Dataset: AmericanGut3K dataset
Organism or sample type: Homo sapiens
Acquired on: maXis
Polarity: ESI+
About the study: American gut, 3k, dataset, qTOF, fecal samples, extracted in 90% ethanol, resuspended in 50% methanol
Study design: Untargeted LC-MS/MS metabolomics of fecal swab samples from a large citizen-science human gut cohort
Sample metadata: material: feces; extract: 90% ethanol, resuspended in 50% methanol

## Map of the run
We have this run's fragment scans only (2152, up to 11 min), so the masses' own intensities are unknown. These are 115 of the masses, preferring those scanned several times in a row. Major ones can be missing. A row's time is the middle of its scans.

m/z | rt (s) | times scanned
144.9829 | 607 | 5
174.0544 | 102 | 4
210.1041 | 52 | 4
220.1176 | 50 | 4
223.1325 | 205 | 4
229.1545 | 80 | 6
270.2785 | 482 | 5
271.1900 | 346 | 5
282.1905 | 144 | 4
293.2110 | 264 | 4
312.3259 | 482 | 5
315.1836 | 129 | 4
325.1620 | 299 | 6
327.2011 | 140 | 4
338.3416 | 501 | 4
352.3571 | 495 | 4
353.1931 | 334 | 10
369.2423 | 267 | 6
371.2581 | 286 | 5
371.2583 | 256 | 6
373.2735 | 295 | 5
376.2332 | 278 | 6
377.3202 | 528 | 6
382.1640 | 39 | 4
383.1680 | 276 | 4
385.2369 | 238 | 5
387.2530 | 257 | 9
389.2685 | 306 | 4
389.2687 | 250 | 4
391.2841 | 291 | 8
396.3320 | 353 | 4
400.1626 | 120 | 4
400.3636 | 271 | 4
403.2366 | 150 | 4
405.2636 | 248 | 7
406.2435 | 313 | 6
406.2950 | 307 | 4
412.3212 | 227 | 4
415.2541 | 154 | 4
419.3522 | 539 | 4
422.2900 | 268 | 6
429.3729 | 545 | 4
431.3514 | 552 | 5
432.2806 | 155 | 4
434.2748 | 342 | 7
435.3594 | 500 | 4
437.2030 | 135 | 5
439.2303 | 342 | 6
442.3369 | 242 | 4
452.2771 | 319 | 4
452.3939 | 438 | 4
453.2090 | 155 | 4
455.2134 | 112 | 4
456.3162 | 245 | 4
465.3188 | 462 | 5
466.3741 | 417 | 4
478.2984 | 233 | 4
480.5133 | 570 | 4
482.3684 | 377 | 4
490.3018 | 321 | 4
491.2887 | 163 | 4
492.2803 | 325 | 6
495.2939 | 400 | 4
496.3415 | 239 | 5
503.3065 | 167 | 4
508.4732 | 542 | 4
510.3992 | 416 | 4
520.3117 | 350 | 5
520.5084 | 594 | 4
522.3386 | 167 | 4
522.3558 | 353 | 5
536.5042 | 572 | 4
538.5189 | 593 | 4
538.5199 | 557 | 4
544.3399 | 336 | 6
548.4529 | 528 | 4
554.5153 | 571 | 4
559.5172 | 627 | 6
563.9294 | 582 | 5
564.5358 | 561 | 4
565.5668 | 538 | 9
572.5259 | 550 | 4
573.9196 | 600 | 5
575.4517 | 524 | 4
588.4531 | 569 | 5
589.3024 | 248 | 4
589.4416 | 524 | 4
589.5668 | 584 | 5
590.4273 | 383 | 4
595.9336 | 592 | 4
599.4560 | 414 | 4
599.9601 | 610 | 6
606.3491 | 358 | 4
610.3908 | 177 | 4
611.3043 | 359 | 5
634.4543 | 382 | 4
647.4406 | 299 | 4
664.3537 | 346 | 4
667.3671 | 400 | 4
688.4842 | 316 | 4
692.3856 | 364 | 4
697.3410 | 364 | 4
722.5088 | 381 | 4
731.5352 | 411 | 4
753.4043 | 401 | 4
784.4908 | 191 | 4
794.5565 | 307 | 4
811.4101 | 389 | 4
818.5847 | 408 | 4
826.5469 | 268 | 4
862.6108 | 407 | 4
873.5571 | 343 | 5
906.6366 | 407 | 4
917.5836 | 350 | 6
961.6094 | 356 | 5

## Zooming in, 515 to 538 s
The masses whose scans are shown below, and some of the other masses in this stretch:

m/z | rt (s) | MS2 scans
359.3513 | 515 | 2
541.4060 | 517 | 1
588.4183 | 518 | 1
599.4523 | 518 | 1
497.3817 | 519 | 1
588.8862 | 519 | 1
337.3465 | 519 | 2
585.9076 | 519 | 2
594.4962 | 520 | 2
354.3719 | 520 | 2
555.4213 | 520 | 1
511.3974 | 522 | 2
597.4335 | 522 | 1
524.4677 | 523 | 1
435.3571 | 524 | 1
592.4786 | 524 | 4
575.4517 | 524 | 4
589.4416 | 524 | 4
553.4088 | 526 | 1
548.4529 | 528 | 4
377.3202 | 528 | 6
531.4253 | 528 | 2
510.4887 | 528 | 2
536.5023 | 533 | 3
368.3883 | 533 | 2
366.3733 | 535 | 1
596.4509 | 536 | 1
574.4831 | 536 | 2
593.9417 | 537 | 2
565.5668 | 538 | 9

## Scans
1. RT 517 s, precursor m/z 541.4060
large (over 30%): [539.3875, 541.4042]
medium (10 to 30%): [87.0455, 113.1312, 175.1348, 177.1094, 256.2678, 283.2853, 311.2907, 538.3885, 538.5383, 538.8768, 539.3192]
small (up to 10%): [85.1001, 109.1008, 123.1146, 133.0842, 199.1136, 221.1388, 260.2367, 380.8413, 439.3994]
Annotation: Ion formula probably C29H58NaO7+. Another ion of the same compound would help confirm this.

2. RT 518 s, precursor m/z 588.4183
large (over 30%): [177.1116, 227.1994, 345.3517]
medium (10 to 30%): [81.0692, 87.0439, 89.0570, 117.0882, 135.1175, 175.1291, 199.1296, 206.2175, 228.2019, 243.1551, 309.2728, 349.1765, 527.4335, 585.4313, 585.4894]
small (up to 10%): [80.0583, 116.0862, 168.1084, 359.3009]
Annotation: By mass alone: 135.1175 C10H15+, 87.0439 C4H7O2+, 81.0692 C6H9+.

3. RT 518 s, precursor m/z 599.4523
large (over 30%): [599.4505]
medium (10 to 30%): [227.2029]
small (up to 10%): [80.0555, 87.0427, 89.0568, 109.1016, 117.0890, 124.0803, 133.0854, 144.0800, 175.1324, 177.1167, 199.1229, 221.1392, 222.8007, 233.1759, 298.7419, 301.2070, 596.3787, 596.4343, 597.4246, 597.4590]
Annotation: Ion formula probably C34H63O8+. This scan alone may not settle the call.

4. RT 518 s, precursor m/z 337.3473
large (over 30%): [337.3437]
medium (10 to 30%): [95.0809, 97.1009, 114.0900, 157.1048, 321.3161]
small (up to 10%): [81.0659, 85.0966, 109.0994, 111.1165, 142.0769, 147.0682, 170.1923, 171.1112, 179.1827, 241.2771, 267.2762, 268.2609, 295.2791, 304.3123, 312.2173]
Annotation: Ion formula probably C23H45O+. This scan alone may not settle the call.

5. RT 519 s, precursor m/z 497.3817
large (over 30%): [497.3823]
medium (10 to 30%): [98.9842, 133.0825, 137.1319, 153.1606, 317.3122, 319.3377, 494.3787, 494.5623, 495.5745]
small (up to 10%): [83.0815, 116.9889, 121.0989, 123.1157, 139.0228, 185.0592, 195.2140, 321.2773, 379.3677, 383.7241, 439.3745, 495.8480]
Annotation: By mass alone: 137.1319 C10H17+, 123.1157 C9H15+.

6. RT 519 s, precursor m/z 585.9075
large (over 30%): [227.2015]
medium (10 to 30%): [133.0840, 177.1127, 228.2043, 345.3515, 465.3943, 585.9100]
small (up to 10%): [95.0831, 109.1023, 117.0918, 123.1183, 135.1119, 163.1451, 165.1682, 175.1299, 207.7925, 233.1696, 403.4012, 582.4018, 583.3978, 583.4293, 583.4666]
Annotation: By mass alone: 135.1119 C5H15N2O2+, 117.0918 C6H13O2+.

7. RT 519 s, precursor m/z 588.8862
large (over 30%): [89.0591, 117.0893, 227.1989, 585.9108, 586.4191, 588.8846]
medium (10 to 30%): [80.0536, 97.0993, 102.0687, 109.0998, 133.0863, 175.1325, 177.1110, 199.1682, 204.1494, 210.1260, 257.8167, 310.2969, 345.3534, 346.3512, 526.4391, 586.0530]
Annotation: By mass alone: 133.0863 C6H13O3+, 89.0591 C4H9O2+. Often a marker: 133.0863 (polyethylene glycol unit), 89.0591 (polyethylene glycol unit); isomers are possible.

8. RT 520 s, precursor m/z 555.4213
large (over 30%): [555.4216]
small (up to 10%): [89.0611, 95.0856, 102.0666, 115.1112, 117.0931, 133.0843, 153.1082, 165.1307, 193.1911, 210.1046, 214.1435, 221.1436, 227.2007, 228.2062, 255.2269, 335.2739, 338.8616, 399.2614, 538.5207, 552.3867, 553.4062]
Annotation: Ion formula C30H60NaO7+; adduct and structure open. This scan alone may not settle the call.

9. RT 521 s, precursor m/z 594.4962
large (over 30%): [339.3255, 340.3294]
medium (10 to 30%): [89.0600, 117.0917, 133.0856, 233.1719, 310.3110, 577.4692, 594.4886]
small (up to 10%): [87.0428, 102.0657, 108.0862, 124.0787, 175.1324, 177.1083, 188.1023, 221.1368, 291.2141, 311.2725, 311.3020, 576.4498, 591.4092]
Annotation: Ion formula probably C32H68NO8+. This scan alone may not settle the call.

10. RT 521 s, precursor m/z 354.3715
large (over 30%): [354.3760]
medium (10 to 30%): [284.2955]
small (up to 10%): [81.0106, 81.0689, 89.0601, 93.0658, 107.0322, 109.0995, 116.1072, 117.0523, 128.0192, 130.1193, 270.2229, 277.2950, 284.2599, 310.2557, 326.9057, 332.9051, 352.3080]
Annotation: By mass alone: 116.1072 C6H14NO+, 89.0601 C4H9O2+, 81.0689 C6H9+. Tentative formulas, best first: C23H48NO+, score 0.18.

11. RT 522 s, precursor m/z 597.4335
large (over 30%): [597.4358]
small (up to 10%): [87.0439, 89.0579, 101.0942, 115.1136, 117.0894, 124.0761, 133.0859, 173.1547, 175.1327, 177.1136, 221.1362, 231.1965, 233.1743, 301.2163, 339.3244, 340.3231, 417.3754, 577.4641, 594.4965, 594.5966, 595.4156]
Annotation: Ion formula probably C32H62NaO8+. Another ion of the same compound would help confirm this.

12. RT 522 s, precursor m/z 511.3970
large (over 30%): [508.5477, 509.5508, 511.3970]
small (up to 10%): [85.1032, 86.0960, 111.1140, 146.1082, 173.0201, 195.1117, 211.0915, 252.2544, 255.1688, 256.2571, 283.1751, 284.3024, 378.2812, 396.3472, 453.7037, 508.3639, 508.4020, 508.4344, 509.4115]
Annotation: Ion formula probably C28H56NaO6+. This scan alone may not settle the call.

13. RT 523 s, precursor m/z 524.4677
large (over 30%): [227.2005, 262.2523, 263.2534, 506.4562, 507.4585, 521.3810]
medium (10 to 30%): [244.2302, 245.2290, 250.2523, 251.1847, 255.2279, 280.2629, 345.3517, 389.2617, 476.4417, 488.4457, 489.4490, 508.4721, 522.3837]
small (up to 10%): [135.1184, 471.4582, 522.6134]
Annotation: Probably Cer 32:2;O3, C32H61NO4, as [M+H]+. (p = 0.75).
Peaks: 227.2005 = C14H27O2+; 250.2523 = C17H32N+; 262.2523 = C18H32N+; 280.2629 = C18H34NO+; 345.3517 = C25H45+ (loss of C7H17NO4); 488.4457 = C32H58NO2+ (loss of 2 H2O); 506.4562 = C32H60NO3+ (loss of H2O)

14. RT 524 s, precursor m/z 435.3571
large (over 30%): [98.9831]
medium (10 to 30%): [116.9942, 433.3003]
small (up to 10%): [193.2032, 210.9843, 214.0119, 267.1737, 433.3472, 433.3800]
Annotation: Tentatively Tris(2-ethylhexyl)phosphate, CCCCC(CC)COP(=O)(OCC(CC)CCCC)OCC(CC)CCCC (C24H51O4P, [M+H]+). This scan alone may not settle the call. (p = 0.51).
Candidates for C24H51O4P [M+H]+, with the chance of each: Tris(2-ethylhexyl)phosphate, CCCCC(CC)COP(=O)(OCC(CC)CCCC)OCC(CC)CCCC 0.51; dodecyl dihexyl phosphate, CCCCCCCCCCCCOP(=O)(OCCCCCC)OCCCCCC 0.06; trioctyl phosphate, CCCCCCCCOP(=O)(OCCCCCCCC)OCCCCCCCC 0.04; something else 0.39
Peaks: 98.9831 = H4O4P+

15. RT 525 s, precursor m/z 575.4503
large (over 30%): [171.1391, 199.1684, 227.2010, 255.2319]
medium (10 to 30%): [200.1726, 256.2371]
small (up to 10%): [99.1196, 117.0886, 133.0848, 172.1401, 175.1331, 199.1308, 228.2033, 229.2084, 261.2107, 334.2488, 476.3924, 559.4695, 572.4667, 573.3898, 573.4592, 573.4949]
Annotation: Ion formula C32H63O8+; adduct and structure open. This scan alone may not settle the call. (p = 0.92).
Candidates for C32H62O8 [M+H]+, with the chance of each: CCCCCCCCCCCC(=O)OCCOCCOCCOCCOCCOC(=O)CCCCCCCCC 0.10; something else 0.90
Peaks: 175.1331 = C9H19O3+; 199.1684 = C12H23O2+; 227.2010 = C14H27O2+; 255.2319 = C16H31O2+

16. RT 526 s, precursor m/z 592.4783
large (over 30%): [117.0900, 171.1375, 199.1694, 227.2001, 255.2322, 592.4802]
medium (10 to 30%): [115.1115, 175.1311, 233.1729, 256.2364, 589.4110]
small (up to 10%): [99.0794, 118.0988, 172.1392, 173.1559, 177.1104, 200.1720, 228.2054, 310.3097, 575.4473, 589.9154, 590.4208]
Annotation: Ion formula probably C32H66NO8+. Another ion of the same compound would help confirm this. (p = 0.87).
Peaks: 99.0794 = C6H11O+; 115.1115 = C7H15O+; 117.0900 = C6H13O2+; 171.1375 = C10H19O2+; 199.1694 = C12H23O2+; 227.2001 = C14H27O2+; 233.1729 = C12H25O4+; 255.2322 = C16H31O2+; 310.3097 = C20H40NO+; 575.4473 = C32H63O8+ (loss of NH3); 592.4802 = C32H66NO8+ (precursor)

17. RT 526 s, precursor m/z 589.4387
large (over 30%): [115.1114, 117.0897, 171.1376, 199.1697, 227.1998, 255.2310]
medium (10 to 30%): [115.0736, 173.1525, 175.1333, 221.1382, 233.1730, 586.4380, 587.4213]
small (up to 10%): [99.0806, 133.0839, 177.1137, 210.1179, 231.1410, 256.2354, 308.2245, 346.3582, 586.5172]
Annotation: By mass alone: 99.0806 C6H11O+.

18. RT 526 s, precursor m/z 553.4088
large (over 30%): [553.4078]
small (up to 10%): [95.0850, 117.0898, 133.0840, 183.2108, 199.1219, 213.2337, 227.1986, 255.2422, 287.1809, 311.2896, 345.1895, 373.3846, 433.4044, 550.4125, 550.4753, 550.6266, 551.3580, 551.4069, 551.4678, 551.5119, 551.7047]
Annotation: Ion formula probably C30H58NaO7+. Another ion of the same compound would help confirm this.

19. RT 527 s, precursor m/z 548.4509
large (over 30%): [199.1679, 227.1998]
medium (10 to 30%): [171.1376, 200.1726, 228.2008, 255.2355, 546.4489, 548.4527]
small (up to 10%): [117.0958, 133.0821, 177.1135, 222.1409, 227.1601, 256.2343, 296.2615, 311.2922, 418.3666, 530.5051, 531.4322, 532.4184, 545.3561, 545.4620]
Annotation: [M+NH4]+ of C30H58O7; a weak lead is CCCCCCCCCCCC(=O)OCCOCCOCCOCCOC(=O)CCCCCCCCC or something close to it. (p = 0.52).
Peaks: 171.1376 = C10H19O2+; 199.1679 = C12H23O2+; 227.1998 = C14H27O2+; 311.2922 = C20H39O2+; 548.4527 = C30H62NO7+ (precursor)

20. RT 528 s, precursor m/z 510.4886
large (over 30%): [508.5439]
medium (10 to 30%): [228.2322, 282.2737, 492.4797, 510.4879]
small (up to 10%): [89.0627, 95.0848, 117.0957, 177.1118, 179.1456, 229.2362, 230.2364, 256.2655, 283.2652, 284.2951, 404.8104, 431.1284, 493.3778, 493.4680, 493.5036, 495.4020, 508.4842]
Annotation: Ion formula probably C32H64NO3+.

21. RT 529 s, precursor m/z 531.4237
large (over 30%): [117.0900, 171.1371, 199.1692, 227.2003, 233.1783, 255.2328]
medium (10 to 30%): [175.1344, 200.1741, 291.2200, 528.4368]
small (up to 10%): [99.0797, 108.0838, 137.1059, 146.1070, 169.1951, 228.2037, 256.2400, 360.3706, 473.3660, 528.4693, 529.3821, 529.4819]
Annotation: Appears at about the same time as scan 19, and together they fit one molecule, C30H58O7, as [M+NH4]+ there and [M+H]+ here. That would make the ion C30H59O7+.
Peaks: 99.0797 = C6H11O+; 117.0900 = C6H13O2+; 169.1951 = C12H25+; 171.1371 = C10H19O2+; 199.1692 = C12H23O2+; 227.2003 = C14H27O2+; 255.2328 = C16H31O2+

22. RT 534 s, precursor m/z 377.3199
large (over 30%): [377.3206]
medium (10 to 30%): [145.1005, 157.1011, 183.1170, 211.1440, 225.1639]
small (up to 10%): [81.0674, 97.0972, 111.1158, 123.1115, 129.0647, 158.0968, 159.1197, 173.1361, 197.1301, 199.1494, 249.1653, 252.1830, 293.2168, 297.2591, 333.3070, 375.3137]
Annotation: Ion formula probably C28H41+.

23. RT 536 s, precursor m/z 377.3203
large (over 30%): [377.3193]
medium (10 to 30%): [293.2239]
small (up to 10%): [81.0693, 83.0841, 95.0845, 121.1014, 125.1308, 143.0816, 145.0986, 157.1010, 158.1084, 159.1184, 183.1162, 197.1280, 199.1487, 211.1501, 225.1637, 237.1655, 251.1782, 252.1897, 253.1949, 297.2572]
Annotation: Ion formula probably C28H41+.

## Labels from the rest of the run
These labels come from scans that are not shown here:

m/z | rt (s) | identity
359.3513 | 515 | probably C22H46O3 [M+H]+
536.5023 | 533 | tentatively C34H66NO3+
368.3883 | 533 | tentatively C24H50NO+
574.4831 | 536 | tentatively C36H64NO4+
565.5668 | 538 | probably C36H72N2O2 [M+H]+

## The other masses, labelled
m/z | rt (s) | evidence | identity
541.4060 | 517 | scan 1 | tentatively C29H58NaO7+
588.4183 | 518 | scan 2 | unknown
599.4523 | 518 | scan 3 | tentatively C34H63O8+
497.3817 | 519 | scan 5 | unknown
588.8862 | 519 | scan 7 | unknown
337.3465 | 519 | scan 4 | tentatively C23H45O+
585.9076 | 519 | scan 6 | unknown
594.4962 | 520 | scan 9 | tentatively C32H68NO8+
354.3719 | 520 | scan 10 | unknown
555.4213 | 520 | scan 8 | probably C30H60NaO7+
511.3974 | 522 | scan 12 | tentatively C28H56NaO6+
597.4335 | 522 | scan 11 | tentatively C32H62NaO8+
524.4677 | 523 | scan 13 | likely Cer 32:2;O3, C32H61NO4 [M+H]+
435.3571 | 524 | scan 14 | tentatively Tris(2-ethylhexyl)phosphate, C24H51O4P [M+H]+, usually a lab contaminant
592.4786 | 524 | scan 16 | tentatively C32H66NO8+
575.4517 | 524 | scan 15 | probably C32H63O8+
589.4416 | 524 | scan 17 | unknown
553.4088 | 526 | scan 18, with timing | probably [M+Na]+ of the molecule that gives 548.4529 (tentatively CCCCCCCCCCCC(=O)OCCOCCOCCOCCOC(=O)CCCCCCCCC or an isomer), usually a lab contaminant
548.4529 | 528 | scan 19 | tentatively CCCCCCCCCCCC(=O)OCCOCCOCCOCCOC(=O)CCCCCCCCC or an isomer, C30H58O7 [M+NH4]+, usually a lab contaminant
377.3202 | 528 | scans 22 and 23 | tentatively C28H41+
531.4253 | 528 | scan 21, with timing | probably [M+H]+ of the molecule that gives 548.4529 (tentatively CCCCCCCCCCCC(=O)OCCOCCOCCOCCOC(=O)CCCCCCCCC or an isomer), usually a lab contaminant
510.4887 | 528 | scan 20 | tentatively C32H64NO3+
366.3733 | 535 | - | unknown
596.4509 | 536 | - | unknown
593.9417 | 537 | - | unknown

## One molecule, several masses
- At 528 s, 3 masses probably come from one molecule, tentatively CCCCCCCCCCCC(=O)OCCOCCOCCOCCOC(=O)CCCCCCCCC or an isomer (C30H58O7), usually a lab contaminant: 548.4529 [M+NH4]+, 531.4253 [M+H]+ and 553.4088 [M+Na]+.